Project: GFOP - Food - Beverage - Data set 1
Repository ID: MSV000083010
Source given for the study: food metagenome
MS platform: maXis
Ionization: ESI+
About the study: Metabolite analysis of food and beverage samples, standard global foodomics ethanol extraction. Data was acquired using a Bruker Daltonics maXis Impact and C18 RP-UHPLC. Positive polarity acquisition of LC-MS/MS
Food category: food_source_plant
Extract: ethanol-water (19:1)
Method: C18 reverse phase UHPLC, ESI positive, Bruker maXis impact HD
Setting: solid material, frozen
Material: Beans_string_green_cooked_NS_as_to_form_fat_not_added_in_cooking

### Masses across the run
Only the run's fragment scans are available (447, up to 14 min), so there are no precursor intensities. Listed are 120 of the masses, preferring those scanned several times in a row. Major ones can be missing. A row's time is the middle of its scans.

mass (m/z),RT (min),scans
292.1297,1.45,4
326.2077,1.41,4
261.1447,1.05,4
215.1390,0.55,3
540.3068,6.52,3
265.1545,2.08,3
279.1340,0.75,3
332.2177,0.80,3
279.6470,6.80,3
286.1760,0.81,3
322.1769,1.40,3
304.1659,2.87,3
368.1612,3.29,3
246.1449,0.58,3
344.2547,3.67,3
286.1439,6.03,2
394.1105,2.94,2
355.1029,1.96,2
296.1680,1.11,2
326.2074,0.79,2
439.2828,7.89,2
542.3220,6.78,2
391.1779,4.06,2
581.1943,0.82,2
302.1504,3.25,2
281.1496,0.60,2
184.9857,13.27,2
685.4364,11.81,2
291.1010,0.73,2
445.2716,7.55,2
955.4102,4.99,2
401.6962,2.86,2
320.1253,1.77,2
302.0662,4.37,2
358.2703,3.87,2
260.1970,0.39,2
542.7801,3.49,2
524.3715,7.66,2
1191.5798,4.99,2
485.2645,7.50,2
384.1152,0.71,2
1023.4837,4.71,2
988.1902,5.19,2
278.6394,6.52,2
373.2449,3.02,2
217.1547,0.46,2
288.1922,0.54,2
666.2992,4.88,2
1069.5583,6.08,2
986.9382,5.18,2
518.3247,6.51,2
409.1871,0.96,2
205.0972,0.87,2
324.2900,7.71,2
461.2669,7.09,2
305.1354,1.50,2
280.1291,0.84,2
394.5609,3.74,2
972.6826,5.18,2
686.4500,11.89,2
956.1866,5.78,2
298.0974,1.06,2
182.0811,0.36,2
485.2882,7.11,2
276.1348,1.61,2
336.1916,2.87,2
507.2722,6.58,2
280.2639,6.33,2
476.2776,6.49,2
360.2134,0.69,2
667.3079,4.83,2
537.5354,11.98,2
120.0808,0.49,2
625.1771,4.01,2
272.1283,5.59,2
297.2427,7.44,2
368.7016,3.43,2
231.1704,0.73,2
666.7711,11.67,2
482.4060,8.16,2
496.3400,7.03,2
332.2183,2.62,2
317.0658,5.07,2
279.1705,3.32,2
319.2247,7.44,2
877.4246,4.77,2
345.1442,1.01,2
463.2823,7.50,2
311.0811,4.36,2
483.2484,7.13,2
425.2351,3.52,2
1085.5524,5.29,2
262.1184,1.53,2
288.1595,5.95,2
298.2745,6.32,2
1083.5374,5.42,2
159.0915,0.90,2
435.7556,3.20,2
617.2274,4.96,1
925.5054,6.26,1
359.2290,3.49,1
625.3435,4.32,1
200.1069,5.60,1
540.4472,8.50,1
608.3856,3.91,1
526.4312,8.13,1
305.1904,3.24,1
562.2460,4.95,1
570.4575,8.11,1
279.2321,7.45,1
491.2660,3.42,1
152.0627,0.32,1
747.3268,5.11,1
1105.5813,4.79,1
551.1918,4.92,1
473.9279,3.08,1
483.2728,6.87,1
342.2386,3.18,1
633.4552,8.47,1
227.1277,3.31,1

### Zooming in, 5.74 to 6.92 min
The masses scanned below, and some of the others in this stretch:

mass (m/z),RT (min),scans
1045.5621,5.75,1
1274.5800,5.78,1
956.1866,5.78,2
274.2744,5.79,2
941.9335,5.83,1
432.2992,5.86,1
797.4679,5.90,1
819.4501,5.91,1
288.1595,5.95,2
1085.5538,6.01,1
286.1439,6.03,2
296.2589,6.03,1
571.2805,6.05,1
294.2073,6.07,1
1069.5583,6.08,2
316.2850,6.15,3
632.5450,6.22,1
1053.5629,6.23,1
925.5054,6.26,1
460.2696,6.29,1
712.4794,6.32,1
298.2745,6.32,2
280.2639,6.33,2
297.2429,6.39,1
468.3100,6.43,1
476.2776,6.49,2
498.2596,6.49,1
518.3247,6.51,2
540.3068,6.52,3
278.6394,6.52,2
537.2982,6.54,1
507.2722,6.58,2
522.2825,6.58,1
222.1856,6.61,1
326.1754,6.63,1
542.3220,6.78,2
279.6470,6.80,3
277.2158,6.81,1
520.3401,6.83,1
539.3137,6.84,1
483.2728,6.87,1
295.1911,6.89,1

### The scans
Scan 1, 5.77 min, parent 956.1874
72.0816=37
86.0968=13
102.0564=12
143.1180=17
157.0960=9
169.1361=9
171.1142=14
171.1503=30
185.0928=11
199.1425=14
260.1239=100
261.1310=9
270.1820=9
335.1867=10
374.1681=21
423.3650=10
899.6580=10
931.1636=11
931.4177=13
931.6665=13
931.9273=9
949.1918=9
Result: Low-mass fragments fit 143.1180 C7H15N2O+, 86.0968 C5H12N+.

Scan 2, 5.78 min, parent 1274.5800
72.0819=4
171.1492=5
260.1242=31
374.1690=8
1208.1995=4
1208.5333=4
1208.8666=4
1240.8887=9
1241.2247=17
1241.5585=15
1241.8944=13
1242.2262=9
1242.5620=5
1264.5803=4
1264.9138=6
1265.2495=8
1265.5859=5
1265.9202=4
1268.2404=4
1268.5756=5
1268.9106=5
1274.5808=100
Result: Low-mass fragments fit 171.1492 C9H19N2O+.

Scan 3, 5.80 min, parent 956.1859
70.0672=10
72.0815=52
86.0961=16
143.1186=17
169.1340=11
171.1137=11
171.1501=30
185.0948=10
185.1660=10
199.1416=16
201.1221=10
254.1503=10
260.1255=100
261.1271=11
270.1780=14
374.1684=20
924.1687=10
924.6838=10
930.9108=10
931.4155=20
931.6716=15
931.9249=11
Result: Low-mass fragments fit 169.1340 C9H17N2O+, 143.1186 C7H15N2O+, 86.0961 C5H12N+.

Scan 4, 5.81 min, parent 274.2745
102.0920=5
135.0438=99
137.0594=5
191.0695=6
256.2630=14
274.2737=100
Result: Composition C16H36NO2+; not identified further.

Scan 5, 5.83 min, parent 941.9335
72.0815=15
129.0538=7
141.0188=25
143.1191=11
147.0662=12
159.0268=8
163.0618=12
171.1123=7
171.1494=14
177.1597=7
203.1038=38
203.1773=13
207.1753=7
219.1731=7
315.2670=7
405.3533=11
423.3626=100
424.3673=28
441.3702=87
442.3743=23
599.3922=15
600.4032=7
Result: Low-mass fragments fit 171.1494 C9H19N2O+, 147.0662 C7H7N4+, 141.0188 C6H5O4+.

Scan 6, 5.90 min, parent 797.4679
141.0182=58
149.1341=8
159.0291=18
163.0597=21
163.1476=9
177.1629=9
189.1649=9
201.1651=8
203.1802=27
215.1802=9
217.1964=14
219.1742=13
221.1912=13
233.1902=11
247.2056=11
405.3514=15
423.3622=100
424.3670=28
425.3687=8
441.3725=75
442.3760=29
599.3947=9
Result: [M+H]+ of C42H68O14; a weak lead is Soyasaponin III, CC1(C)CC(O)C2(C)CCC3(C)C(=CCC4C5(C)CCC(OC6OC(C(=O)O)C(O)C(O)C6OC6OC(CO)C(O)C(O)C6O)C(C)(CO)C5CCC43C)C2C1 or something close to it. Confidence 0.69. Class: Prenol lipids.
Annotated peaks:
- 599.3947 C36H55O7+ loss of C6H14O7
- 441.3725 C30H49O2+
- 423.3622 C30H47O+
- 405.3514 C30H45+
- 247.2056 C17H27O+
- 233.1902 C16H25O+
- 221.1912 C15H25O+
- 219.1742 C15H23O+
- 215.1802 C16H23+
- 203.1802 C15H23+
- 189.1649 C14H21+
- 163.1476 C12H19+
- 163.0597 C6H11O5+
- 159.0291 C6H7O5+
- 141.0182 C6H5O4+

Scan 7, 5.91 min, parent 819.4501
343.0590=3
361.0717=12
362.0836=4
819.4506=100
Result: Comes out with scan 6, and together they fit one molecule, C42H68O14, as [M+H]+ there and [M+Na]+ here. So this ion is probably C42H68NaO14+.
Annotated peaks:
- 819.4506 precursor
- 361.0717 C21H13O6+
Possible structures for C42H68O14 [M+Na]+ (probability):
- Soyasaponin III, CC1(C)CC(O)C2(C)CCC3(C)C(=CCC4C5(C)CCC(OC6OC(C(=O)O)C(O)C(O)C6OC6OC(CO)C(O)C(O)C6O)C(C)(CO)C5CCC43C)C2C1 44%
- CC1(C)CC2C3=CCC4C5(C)CCC(OC6OC(C(=O)O)C(O)C(O)C6OC6OC(CO)C(O)C(O)C6O)C(C)(CO)C5CCC4(C)C3(C)CCC2(C)CC1O 6%
- CC1(C)CCC2(C(=O)O)CCC3(C)C(CCC4C5(C)CCCC(C)(OC6OC(C(=O)O)C(O)C(O)C6OC6OC(CO)C(O)C(O)C6O)C5CCC43C)C2(C)C1 5%
- something else 45%

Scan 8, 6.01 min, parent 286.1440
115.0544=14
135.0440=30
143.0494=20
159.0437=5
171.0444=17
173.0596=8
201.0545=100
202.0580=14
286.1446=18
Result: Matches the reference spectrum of Piperine. Formula C17H19NO3, ion [M+H]+, structure O=C(C=CC=Cc1ccc2c(c1)OCO2)N1CCCCC1. A positional isomer or stereoisomer could give the same spectrum.
Annotated peaks:
- 286.1446 precursor
- 201.0545 C12H9O3+ (*C(=O)C=CC=Cc1ccc2c(c1)OCO2)
- 173.0596 C11H9O2+ (*C=CC=Cc1ccc2c(c1)OCO2)
- 171.0444 C11H7O2+ loss of C6H13NO
- 159.0437 C10H7O2+ loss of C7H13NO
- 143.0494 C10H7O+ loss of C7H13NO2
- 135.0440 C8H7O2+ loss of C9H13NO
- 115.0544 C9H7+ loss of C8H13NO3

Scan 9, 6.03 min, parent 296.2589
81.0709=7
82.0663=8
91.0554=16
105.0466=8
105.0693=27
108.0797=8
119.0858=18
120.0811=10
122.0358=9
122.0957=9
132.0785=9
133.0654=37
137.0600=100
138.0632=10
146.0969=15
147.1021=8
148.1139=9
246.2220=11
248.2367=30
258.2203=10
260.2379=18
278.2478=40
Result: Composition C18H34NO2+; not identified further. Confidence 0.99.
Annotated peaks:
- 278.2478 C18H32NO+ loss of H2O
- 260.2379 C18H30N+ loss of 2 H2O
- 248.2367 C17H30N+ loss of CH4O2
- 246.2220 C17H28N+
- 146.0969 C10H12N+
- 137.0600 C8H9O2+
- 133.0654 C9H9O+
- 122.0957 C8H12N+ loss of C10H22O2
- 120.0811 C8H10N+
- 119.0858 C9H11+
- 105.0693 C8H9+
- 81.0709 C6H9+

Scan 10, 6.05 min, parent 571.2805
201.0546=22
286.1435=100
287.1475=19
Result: Comes out with scan 8, and the two masses fit one molecule, C17H19NO3, as [M+H]+ there and [2M+H]+ here. That would make the ion C34H39N2O6+.
Annotated peaks:
- 286.1435 C17H20NO3+
- 201.0546 C12H9O3+

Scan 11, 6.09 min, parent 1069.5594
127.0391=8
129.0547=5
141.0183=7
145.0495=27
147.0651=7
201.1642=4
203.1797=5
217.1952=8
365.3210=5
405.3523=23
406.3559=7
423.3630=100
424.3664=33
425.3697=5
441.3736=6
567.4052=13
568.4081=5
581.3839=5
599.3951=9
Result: Likely Soyasaponin bg, CC1=C(O)C(=O)CC(OC2CC(C)(C)CC3C4=CCC5C6(C)CCC(OC7OC(C(=O)O)C(O)C(O)C7OC7OC(CO)C(O)C(O)C7OC7OC(C)C(O)C(O)C7O)C(C)(CO)C6CCC5(C)C4(C)CCC23C)O1 or a close isomer (C54H84O21, [M+H]+). Confidence 0.72.
Annotated peaks:
- 599.3951 C36H55O7+
- 441.3736 C30H49O2+
- 423.3630 C30H47O+
- 405.3523 C30H45+
- 365.3210 C27H41+
- 217.1952 C16H25+
- 203.1797 C15H23+
- 201.1642 C15H21+
- 147.0651 C6H11O4+
- 145.0495 C6H9O4+
- 141.0183 C6H5O4+
- 129.0547 C6H9O3+
- 127.0391 C6H7O3+

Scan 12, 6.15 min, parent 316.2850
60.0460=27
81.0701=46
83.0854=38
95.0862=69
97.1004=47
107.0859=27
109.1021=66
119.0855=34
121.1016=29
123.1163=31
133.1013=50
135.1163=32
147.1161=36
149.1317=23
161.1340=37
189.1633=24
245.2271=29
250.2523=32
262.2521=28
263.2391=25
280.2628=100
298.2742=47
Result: Composition C18H38NO3+; not identified further. Confidence 1.00.
Annotated peaks:
- 298.2742 C18H36NO2+ loss of H2O
- 250.2523 C17H32N+
- 245.2271 C18H29+
- 149.1317 C11H17+
- 147.1161 C11H15+
- 135.1163 C10H15+
- 133.1013 C10H13+
- 123.1163 C9H15+
- 121.1016 C9H13+
- 119.0855 C9H11+
- 109.1021 C8H13+
- 107.0859 C8H11+
- 97.1004 C7H13+
- 95.0862 C7H11+
- 83.0854 C6H11+
- 81.0701 C6H9+

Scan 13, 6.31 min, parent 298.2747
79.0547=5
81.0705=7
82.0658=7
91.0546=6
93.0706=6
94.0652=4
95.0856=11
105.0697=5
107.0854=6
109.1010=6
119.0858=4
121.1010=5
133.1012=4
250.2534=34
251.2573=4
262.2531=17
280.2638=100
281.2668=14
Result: A weak lead: SPB 18:2;O2, C18H35NO2, [M+H]+. Confidence 0.60.
Annotated peaks:
- 280.2638 C18H34NO+ loss of H2O
- 262.2531 C18H32N+ loss of 2 H2O
- 250.2534 C17H32N+ loss of CH4O2
- 133.1012 C10H13+
- 121.1010 C9H13+
- 119.0858 C9H11+
- 109.1010 C8H13+ loss of C10H23NO2
- 107.0854 C8H11+
- 105.0697 C8H9+
- 95.0856 C7H11+
- 94.0652 C6H8N+
- 93.0706 C7H9+
- 91.0546 C7H7+
- 82.0658 C5H8N+
- 81.0705 C6H9+
- 79.0547 C6H7+

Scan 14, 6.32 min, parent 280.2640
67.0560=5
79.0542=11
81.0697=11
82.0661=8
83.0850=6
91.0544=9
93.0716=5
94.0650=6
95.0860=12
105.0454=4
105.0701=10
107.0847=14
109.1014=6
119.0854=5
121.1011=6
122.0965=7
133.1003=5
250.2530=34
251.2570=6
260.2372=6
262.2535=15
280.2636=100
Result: Comes out with scan 13, and the two masses fit one molecule, C18H35NO2, as [M+H]+ there and [M+H-H2O]+ here. So this ion is probably C18H34NO+.
Annotated peaks:
- 280.2636 precursor
- 262.2535 C18H32N+ loss of H2O
- 250.2530 C17H32N+ loss of CH2O
- 122.0965 C8H12N+ loss of C10H22O
- 121.1011 C9H13+ loss of C9H21NO
- 119.0854 C9H11+
- 109.1014 C8H13+ loss of C10H21NO
- 107.0847 C8H11+ loss of C10H23NO
- 105.0701 C8H9+
- 95.0860 C7H11+ loss of C11H23NO
- 94.0650 C6H8N+ loss of C12H26O
- 91.0544 C7H7+
- 83.0850 C6H11+ loss of C12H23NO
- 82.0661 C5H8N+ loss of C13H26O
- 81.0697 C6H9+ loss of C12H25NO
- 79.0542 C6H7+

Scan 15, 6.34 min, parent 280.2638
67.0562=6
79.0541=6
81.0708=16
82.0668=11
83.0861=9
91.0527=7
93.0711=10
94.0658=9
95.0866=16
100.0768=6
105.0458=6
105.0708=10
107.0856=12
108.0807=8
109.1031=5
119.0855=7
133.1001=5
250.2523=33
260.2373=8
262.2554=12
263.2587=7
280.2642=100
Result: Elutes with scan 13, and together they fit one molecule, C18H35NO2, as [M+H]+ there and [M+H-H2O]+ here. A weak lead: SPB 18:2;O2, C18H35NO2, [M+H-H2O]+. A better scan would help confirm this. Confidence 0.59.
Annotated peaks:
- 280.2642 precursor
- 250.2523 C17H32N+ loss of CH2O
- 119.0855 C9H11+
- 108.0807 C7H10N+ loss of C11H24O
- 107.0856 C8H11+ loss of C10H23NO
- 105.0708 C8H9+
- 100.0768 C5H10NO+ loss of C13H24
- 95.0866 C7H11+ loss of C11H23NO
- 94.0658 C6H8N+ loss of C12H26O
- 83.0861 C6H11+ loss of C12H23NO
- 81.0708 C6H9+ loss of C12H25NO
- 79.0541 C6H7+

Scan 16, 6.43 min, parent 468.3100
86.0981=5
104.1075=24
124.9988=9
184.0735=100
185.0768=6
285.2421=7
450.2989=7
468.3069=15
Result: [M+H]+ of LPC 14:0, C22H46NO7P (rule-based lipid annotation). The spectrum gives chain length, not branching or attachment site.
Annotated peaks:
- 468.3069 precursor
- 450.2989 C22H45NO6P+ loss of H2O
- 285.2421 C17H33O3+ loss of C5H14NO4P
- 184.0735 C5H15NO4P+
- 104.1075 C5H14NO+

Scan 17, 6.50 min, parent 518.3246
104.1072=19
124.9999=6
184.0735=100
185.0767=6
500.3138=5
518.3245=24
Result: Lipid: LPC 18:3 (C26H48NO7P, [M+H]+).
Annotated peaks:
- 518.3245 precursor
- 500.3138 C26H47NO6P+ loss of H2O
- 184.0735 C5H15NO4P+
- 124.9999 C2H6O4P+
- 104.1072 C5H14NO+

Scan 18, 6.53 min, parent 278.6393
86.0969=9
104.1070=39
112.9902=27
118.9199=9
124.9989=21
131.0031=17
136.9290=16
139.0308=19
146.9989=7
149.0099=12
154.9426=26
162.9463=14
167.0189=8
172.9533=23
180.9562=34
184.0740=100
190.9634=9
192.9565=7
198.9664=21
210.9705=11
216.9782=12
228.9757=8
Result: No annotation.

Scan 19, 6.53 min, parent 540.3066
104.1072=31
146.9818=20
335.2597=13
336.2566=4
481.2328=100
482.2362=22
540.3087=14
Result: Comes out with scan 17, and together they fit one molecule, C26H48NO7P, as [M+H]+ there and [M+Na]+ here. The ion is then C26H48NNaO7P+.
Annotated peaks:
- 540.3087 precursor
- 481.2328 C23H39NaO7P+ loss of C3H9N
- 146.9818 C2H5NaO4P+
- 104.1072 C5H14NO+

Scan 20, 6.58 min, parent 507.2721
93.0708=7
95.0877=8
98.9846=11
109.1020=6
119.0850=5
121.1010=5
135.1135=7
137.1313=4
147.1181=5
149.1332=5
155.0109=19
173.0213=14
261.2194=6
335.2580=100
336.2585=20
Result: Probably LPG 18:3, C24H43O9P, as [M+H]+. Confidence 0.74.
Annotated peaks:
- 335.2580 C21H35O3+ loss of C3H9O6P
- 173.0213 C3H10O6P+
- 155.0109 C3H8O5P+
- 149.1332 C11H17+
- 121.1010 C9H13+
- 119.0850 C9H11+
- 109.1020 C8H13+
- 98.9846 H4O4P+
- 93.0708 C7H9+

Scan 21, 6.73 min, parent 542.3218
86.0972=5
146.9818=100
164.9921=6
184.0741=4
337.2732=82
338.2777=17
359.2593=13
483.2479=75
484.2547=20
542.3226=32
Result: Ion C26H50NNaO7P+, likely [M+Na]+ of C26H50NO7P; structure open. Confidence 1.00. Class: Glycerophospholipids.
Annotated peaks:
- 542.3226 precursor
- 483.2479 C23H41NaO7P+ loss of C3H9N
- 359.2593 C23H35O3+
- 337.2732 C21H37O3+
- 164.9921 C2H7NaO5P+
- 146.9818 C2H5NaO4P+
- 86.0972 C5H12N+

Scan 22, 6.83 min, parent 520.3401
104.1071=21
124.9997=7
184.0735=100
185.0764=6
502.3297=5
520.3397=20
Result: Appears at about the same time as scan 21, and together they fit one molecule, C26H50NO7P, as [M+Na]+ there and [M+H]+ here. Lipid: LPC 18:2 (C26H50NO7P, [M+H]+).
Annotated peaks:
- 520.3397 precursor
- 502.3297 C26H49NO6P+ loss of H2O
- 184.0735 C5H15NO4P+
- 124.9997 C2H6O4P+
- 104.1071 C5H14NO+

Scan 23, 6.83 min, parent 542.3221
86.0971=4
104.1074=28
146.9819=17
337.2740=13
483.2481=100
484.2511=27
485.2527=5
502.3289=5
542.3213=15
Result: Appears at about the same time as scan 22, and together they fit one molecule, C26H50NO7P, as [M+H]+ there and [M+Na]+ here. The ion is then C26H50NNaO7P+.
Annotated peaks:
- 542.3213 precursor
- 483.2481 C23H41NaO7P+ loss of C3H9N
- 337.2740 C21H37O3+
- 146.9819 C2H5NaO4P+
- 104.1074 C5H14NO+
- 86.0971 C5H12N+

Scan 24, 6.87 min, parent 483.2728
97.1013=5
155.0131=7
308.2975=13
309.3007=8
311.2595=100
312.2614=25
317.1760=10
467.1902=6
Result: Composition C22H44O9P+; not identified further.

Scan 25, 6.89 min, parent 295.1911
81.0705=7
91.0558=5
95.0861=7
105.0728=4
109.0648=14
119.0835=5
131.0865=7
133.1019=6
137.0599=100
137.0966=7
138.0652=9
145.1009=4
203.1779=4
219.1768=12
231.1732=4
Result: Ion C17H27O4+, likely [M+H]+ of C17H26O4; structure open. Confidence 0.82.
Annotated peaks:
- 145.1009 C11H13+ loss of C6H14O4
- 137.0966 C9H13O+ loss of C8H14O3
- 137.0599 C8H9O2+ loss of C9H18O2
- 133.1019 C10H13+ loss of C7H14O4
- 131.0865 C10H11+ loss of C7H16O4
- 109.0648 C7H9O+ loss of C10H18O3
- 95.0861 C7H11+
- 81.0705 C6H9+

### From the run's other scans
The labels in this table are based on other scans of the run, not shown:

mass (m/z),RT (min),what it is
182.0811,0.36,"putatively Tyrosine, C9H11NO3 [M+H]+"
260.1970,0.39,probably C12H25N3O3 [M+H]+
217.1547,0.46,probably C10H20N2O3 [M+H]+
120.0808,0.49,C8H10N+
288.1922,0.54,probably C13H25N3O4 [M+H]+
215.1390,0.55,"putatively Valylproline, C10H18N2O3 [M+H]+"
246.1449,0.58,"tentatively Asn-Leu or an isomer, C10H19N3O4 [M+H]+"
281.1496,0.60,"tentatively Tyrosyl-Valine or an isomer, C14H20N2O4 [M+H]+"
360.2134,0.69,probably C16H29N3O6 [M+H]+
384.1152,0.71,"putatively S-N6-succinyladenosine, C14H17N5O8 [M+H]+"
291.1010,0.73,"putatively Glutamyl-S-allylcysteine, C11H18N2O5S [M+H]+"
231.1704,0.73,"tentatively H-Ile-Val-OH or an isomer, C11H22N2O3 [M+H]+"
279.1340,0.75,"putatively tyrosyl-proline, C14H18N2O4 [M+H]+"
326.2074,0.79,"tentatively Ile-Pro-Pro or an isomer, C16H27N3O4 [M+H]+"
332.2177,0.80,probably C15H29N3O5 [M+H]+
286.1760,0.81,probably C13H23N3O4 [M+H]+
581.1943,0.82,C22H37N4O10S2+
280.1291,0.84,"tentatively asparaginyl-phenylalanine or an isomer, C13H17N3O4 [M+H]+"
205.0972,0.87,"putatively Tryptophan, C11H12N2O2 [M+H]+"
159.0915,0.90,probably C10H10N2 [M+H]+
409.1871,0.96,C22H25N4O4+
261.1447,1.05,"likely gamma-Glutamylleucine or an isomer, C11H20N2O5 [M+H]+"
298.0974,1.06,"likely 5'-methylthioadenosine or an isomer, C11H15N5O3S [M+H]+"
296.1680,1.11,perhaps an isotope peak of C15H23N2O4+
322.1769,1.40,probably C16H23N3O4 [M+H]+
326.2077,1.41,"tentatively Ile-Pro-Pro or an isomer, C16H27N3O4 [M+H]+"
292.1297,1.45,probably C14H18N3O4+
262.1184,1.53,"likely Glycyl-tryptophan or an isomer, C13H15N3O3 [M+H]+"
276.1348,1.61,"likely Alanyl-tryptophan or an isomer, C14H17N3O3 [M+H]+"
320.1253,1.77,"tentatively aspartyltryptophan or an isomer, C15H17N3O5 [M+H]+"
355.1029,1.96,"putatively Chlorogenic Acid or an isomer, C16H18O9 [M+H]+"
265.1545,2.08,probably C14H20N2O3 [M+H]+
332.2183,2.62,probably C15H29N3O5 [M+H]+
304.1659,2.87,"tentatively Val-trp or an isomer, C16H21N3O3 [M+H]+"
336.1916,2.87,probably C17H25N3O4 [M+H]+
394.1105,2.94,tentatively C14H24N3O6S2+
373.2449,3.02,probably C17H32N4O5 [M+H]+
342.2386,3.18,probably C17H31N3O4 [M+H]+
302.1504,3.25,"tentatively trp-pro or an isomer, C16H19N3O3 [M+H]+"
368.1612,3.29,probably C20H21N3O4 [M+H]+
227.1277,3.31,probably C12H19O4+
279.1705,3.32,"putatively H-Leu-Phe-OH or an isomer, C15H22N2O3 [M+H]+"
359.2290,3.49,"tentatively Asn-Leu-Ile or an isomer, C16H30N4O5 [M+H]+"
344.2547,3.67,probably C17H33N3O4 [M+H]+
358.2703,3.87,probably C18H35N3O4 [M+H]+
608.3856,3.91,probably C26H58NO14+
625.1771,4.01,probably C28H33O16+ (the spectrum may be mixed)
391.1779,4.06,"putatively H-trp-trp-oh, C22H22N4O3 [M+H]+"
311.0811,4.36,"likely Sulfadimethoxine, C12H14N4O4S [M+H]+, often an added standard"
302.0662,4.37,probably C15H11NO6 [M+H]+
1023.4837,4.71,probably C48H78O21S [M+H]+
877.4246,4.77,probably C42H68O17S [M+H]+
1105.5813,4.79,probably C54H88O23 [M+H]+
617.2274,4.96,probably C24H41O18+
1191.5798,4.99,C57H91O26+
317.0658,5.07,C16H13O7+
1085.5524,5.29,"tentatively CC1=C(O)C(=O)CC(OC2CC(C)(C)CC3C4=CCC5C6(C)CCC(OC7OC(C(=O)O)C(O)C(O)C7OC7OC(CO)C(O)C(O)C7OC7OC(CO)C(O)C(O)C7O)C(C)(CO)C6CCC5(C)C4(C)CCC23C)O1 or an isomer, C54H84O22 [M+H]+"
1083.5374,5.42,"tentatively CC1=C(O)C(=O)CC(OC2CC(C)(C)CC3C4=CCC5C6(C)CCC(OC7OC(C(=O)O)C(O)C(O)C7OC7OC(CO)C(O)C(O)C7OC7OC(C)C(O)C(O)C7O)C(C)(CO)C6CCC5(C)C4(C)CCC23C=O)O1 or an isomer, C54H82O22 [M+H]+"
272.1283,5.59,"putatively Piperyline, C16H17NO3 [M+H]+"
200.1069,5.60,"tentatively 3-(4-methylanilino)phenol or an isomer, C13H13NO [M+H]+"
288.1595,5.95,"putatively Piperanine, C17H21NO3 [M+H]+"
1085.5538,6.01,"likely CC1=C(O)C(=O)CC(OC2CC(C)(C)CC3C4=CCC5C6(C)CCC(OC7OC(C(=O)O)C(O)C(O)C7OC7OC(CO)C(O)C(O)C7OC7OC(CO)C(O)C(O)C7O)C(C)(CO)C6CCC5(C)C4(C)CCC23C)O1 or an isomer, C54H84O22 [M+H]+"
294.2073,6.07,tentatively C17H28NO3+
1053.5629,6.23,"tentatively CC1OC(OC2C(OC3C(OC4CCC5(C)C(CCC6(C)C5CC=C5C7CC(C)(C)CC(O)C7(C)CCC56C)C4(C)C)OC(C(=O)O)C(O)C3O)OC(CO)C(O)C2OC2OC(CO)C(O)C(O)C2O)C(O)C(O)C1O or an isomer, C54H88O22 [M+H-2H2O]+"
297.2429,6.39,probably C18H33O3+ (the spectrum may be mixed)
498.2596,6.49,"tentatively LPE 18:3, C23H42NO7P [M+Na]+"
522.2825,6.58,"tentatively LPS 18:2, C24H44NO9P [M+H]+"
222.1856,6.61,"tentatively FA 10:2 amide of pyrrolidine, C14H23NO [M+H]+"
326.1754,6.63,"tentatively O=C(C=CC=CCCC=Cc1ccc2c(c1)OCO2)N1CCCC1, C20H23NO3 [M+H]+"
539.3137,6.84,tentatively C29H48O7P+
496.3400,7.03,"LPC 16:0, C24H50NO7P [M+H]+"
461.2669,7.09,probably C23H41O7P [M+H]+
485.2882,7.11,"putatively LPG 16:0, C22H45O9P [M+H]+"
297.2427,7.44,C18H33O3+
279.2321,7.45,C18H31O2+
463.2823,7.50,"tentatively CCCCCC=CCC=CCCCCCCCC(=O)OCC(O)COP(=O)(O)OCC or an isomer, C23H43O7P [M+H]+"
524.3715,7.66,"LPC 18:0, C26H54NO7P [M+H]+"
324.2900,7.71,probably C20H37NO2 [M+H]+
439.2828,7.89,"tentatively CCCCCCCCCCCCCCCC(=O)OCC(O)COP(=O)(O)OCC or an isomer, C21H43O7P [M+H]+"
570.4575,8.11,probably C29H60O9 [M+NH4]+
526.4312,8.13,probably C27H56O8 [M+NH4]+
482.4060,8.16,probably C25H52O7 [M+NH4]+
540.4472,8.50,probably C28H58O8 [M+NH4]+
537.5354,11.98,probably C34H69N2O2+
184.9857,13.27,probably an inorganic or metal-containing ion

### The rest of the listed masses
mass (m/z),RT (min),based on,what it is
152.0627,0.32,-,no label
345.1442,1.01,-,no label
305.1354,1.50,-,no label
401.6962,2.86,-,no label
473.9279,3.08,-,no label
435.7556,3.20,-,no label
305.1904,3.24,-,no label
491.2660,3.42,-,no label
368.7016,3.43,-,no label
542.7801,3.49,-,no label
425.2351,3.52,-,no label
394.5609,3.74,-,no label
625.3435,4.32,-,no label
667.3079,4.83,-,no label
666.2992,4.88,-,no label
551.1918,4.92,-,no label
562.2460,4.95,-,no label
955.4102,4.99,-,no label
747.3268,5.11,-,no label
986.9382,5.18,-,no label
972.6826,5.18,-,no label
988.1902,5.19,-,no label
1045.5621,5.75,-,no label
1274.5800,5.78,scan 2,no label
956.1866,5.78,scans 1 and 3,no label
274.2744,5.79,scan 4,probably C16H36NO2+
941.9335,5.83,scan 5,no label
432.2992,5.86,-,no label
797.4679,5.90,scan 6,"tentatively Soyasaponin III or an isomer, C42H68O14 [M+H]+"
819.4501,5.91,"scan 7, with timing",probably [M+Na]+ of the molecule that gives 797.4679 (tentatively Soyasaponin III or an isomer)
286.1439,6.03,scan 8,"putatively Piperine, C17H19NO3 [M+H]+"
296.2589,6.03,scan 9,C18H34NO2+
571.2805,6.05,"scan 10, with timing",probably [2M+H]+ of the molecule that gives 286.1439 (putatively Piperine)
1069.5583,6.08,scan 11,"likely Soyasaponin bg or an isomer, C54H84O21 [M+H]+"
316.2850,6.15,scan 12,C18H38NO3+
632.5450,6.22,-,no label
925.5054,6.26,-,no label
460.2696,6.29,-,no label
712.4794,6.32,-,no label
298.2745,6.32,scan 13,"tentatively SPB 18:2;O2, C18H35NO2 [M+H]+"
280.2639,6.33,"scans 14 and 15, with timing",probably [M+H-H2O]+ of the molecule that gives 298.2745 (tentatively SPB 18:2;O2)
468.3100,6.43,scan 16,"LPC 14:0, C22H46NO7P [M+H]+"
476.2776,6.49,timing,probably [M+H]+ of the molecule that gives 498.2596 (tentatively LPE 18:3)
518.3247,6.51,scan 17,"LPC 18:3, C26H48NO7P [M+H]+"
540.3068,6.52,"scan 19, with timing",probably [M+Na]+ of the molecule that gives 518.3247 (LPC 18:3)
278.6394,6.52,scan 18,no label
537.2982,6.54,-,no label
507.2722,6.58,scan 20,"likely LPG 18:3, C24H43O9P [M+H]+"
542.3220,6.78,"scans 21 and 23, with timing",probably [M+Na]+ of the molecule that gives 520.3401 (LPC 18:2)
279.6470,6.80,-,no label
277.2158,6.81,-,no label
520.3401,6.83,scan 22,"LPC 18:2, C26H50NO7P [M+H]+"
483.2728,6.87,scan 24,probably C22H44O9P+
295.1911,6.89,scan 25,probably C17H26O4 [M+H]+
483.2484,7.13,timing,probably [M+Na]+ of the molecule that gives 461.2669 (C23H41O7P)
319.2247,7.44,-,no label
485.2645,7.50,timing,probably [M+Na]+ of the molecule that gives 463.2823 (tentatively CCCCCC=CCC=CCCCCCCCC(=O)OCC(O)COP(=O)(O)OCC or an isomer)
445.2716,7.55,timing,probably [M+H-H2O]+ of the molecule that gives 463.2823 (tentatively CCCCCC=CCC=CCCCCCCCC(=O)OCC(O)COP(=O)(O)OCC or an isomer)
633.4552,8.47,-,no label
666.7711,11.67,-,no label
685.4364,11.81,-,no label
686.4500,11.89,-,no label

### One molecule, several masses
- At 5.90 min, 2 masses probably come from one molecule, tentatively Soyasaponin III or an isomer (C42H68O14): 797.4679 [M+H]+ and 819.4501 [M+Na]+.
- At 6.03 min, 2 masses probably come from one molecule, putatively Piperine (C17H19NO3): 286.1439 [M+H]+ and 571.2805 [2M+H]+.
- At 6.32 min, 2 masses probably come from one molecule, tentatively SPB 18:2;O2 (C18H35NO2): 298.2745 [M+H]+ and 280.2639 [M+H-H2O]+.
- At 6.49 min, 2 masses probably come from one molecule, tentatively LPE 18:3 (C23H42NO7P): 498.2596 [M+Na]+ and 476.2776 [M+H]+.
- At 6.51 min, 2 masses probably come from one molecule, LPC 18:3 (C26H48NO7P): 518.3247 [M+H]+ and 540.3068 [M+Na]+.
- At 6.83 min, 2 masses probably come from one molecule, LPC 18:2 (C26H50NO7P): 520.3401 [M+H]+ and 542.3220 [M+Na]+.
- At 7.09 min, 2 masses probably come from one molecule, C23H41O7P: 461.2669 [M+H]+ and 483.2484 [M+Na]+.
- At 7.50 min, 3 masses probably come from one molecule, tentatively CCCCCC=CCC=CCCCCCCCC(=O)OCC(O)COP(=O)(O)OCC or an isomer (C23H43O7P): 463.2823 [M+H]+, 485.2645 [M+Na]+ and 445.2716 [M+H-H2O]+.